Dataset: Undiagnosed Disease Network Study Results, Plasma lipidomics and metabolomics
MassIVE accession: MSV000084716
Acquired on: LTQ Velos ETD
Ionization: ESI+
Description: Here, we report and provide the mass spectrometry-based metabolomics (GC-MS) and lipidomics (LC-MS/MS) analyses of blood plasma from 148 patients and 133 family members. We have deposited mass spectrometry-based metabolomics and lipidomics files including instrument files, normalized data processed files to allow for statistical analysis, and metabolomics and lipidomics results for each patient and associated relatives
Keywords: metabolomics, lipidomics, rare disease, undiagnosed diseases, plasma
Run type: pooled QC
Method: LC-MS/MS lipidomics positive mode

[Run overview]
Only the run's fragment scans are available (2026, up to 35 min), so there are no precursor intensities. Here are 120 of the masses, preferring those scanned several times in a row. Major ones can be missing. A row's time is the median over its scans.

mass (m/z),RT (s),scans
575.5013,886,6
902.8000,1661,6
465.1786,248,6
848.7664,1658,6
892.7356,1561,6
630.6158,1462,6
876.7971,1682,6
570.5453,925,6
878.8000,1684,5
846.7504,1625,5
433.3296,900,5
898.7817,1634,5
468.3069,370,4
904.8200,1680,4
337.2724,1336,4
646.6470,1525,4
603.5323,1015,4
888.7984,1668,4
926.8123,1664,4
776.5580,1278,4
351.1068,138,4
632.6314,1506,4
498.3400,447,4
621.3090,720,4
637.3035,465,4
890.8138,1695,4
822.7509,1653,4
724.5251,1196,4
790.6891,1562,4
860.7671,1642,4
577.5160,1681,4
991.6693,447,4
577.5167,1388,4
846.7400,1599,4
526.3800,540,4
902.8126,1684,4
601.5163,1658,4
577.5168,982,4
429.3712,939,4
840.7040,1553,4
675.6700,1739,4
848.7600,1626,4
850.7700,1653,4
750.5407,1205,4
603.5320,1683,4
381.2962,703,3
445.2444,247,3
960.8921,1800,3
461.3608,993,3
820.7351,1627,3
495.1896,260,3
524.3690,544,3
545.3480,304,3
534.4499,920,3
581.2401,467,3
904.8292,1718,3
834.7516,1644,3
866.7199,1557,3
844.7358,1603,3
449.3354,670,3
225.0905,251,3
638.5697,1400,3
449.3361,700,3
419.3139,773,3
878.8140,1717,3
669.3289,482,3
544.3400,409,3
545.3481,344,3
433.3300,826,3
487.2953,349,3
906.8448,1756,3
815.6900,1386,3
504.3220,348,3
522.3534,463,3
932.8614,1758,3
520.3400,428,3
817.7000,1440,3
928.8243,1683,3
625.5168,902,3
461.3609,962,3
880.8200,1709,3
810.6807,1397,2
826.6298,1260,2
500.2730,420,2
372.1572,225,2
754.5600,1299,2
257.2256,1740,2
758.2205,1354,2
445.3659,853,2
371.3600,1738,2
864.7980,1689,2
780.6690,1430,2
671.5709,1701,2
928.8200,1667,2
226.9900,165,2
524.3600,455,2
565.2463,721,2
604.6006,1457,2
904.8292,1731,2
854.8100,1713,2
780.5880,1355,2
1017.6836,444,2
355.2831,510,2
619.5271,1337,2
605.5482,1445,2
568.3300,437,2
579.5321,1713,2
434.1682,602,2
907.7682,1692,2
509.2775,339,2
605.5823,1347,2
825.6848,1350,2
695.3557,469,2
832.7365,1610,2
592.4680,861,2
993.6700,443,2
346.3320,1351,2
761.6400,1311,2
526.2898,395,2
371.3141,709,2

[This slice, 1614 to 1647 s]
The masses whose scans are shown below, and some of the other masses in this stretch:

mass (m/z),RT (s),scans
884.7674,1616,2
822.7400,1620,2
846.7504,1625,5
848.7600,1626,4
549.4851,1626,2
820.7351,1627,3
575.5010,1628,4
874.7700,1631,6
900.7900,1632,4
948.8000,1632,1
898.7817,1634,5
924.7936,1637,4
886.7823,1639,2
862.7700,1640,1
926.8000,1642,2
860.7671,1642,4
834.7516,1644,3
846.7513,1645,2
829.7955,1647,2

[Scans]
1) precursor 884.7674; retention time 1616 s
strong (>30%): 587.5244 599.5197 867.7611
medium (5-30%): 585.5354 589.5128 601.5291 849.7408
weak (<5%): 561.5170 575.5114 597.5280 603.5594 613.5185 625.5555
Ion formula C56H102NO6+; adduct and structure open. This scan alone may not settle the call.

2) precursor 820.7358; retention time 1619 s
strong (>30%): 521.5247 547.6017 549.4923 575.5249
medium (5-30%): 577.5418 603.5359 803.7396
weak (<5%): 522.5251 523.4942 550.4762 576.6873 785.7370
Ion formula C51H98NO6+; adduct and structure open.

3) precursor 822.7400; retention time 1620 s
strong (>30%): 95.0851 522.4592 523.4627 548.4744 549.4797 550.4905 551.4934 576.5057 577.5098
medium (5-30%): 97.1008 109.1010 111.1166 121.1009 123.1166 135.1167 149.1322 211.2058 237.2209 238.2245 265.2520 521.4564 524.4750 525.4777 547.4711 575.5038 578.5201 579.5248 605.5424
Fragments with one fitting formula: 149.1322 C11H17+, 135.1167 C10H15+, 123.1166 C9H15+, 121.1009 C9H13+, 111.1166 C8H15+, 109.1010 C8H13+, 97.1008 C7H13+, 95.0851 C7H11+. Formula: undetermined. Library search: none.

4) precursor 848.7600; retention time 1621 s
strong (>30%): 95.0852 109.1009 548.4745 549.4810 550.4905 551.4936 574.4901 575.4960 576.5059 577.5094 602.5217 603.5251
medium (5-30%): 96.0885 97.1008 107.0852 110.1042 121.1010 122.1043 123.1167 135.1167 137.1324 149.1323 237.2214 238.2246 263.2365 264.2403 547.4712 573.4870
Best ion formula, uncertain: C53H100NO6+. The selected precursor is its M+2 isotope peak.

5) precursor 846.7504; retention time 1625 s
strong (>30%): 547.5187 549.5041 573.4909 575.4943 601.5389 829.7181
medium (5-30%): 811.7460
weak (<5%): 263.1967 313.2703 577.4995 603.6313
Best ion formula, uncertain: C53H100NO6+.

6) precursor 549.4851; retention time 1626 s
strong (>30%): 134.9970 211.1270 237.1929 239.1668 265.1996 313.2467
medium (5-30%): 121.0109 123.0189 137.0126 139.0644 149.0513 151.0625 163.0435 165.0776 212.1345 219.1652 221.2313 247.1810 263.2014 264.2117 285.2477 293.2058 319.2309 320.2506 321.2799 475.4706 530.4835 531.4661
Ion formula C35H65O4+; adduct and structure open. This scan alone may not settle the call.

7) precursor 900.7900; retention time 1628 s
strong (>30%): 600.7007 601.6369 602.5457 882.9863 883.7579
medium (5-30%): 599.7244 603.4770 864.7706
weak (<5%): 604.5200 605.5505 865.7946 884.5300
Ion formula C57H104NO6+; adduct and structure open. The selected precursor is its M+2 isotope peak.

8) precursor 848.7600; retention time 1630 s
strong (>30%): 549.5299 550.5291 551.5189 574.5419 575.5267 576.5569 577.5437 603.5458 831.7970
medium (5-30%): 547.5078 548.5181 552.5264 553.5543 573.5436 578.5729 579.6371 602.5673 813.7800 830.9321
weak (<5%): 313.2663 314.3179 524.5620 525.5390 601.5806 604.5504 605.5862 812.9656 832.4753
Best ion formula, uncertain: C53H100NO6+. The selected precursor is its M+2 isotope peak.

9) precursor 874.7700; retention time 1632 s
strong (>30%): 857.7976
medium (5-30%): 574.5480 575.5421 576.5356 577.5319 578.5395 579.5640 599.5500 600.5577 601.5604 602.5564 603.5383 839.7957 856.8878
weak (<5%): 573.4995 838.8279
Best ion formula, uncertain: C55H102NO6+. The selected precursor is its M+2 isotope peak.

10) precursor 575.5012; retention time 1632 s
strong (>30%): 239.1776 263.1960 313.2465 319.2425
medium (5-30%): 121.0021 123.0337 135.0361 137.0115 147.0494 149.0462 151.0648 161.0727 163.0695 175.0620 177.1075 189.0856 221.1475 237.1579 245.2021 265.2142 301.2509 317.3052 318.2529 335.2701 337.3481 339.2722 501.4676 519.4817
Best ion formula, uncertain: C37H67O4+. This scan alone may not settle the call. Much of the strong signal is not assigned to this ion.

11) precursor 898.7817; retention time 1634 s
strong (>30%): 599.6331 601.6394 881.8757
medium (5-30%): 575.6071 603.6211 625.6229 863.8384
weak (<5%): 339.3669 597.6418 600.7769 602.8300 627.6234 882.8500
Best ion formula, uncertain: C57H104NO6+.

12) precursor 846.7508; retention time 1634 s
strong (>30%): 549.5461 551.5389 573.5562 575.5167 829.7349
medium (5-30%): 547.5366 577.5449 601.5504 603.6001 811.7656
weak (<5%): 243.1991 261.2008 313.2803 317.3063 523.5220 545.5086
Best ion formula, uncertain: C53H100NO6+. This scan alone may not settle the call.

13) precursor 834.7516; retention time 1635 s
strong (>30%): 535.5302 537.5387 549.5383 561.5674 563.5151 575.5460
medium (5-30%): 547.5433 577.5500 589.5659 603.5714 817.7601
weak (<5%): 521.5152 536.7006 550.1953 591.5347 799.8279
Best ion formula, uncertain: C52H100NO6+.

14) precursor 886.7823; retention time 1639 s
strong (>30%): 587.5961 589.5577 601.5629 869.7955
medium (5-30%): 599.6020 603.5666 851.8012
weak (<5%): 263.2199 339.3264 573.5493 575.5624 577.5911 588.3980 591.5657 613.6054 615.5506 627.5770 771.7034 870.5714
Best ion formula, uncertain: C56H104NO6+.

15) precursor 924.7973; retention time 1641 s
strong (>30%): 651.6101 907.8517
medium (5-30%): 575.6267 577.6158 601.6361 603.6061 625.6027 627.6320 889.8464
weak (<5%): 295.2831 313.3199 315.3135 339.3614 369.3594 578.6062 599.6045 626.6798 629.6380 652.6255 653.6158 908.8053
Best ion formula, uncertain: C59H106NO6+.

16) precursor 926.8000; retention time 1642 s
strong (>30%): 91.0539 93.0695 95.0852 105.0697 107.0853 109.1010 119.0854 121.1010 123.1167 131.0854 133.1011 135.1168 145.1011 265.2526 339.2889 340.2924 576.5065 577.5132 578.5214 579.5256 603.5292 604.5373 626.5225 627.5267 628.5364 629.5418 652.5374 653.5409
Fragments with one fitting formula: 145.1011 C11H13+, 135.1168 C10H15+, 133.1011 C10H13+, 131.0854 C10H11+, 123.1167 C9H15+, 121.1010 C9H13+, 119.0854 C9H11+, 109.1010 C8H13+, 107.0853 C8H11+, 105.0697 C8H9+, 95.0852 C7H11+, 93.0695 C7H9+, 91.0539 C7H7+. Possible markers: 91.0539 (benzyl or tropylium). Formula: undetermined. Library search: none.

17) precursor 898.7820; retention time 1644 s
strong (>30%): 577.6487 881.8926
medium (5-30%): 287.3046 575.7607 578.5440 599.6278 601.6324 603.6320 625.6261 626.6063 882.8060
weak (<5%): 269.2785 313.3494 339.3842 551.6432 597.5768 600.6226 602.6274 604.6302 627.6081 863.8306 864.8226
Best ion formula, uncertain: C57H104NO6+.

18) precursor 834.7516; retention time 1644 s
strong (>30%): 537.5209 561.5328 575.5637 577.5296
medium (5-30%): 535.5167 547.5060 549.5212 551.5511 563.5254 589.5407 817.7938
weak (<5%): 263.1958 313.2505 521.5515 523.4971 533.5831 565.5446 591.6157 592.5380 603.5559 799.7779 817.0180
Best ion formula, uncertain: C52H100NO6+.

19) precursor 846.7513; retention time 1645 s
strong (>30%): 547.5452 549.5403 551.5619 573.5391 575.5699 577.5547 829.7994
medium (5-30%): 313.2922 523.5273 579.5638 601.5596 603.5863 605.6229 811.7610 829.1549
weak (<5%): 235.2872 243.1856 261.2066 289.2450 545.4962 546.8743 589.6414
Best ion formula, uncertain: C53H100NO6+.

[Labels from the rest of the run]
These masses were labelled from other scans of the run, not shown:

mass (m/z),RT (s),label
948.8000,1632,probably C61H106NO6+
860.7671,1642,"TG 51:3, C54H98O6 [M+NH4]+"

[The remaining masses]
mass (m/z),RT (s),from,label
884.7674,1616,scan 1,probably C56H102NO6+
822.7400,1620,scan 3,unlabelled
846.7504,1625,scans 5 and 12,tentatively C53H100NO6+
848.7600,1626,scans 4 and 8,perhaps an isotope peak of C53H100NO6+
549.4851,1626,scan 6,probably C35H65O4+
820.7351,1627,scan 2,probably C51H98NO6+
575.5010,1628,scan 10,tentatively C37H67O4+ (the spectrum may be mixed)
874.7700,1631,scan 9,perhaps an isotope peak of C55H102NO6+
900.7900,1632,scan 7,perhaps an isotope peak of C57H104NO6+
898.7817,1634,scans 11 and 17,tentatively C57H104NO6+
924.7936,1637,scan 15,tentatively C59H106NO6+
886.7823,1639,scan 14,tentatively C56H104NO6+
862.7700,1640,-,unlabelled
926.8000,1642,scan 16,unlabelled
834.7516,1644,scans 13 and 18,tentatively C52H100NO6+
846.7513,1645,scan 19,tentatively C53H100NO6+
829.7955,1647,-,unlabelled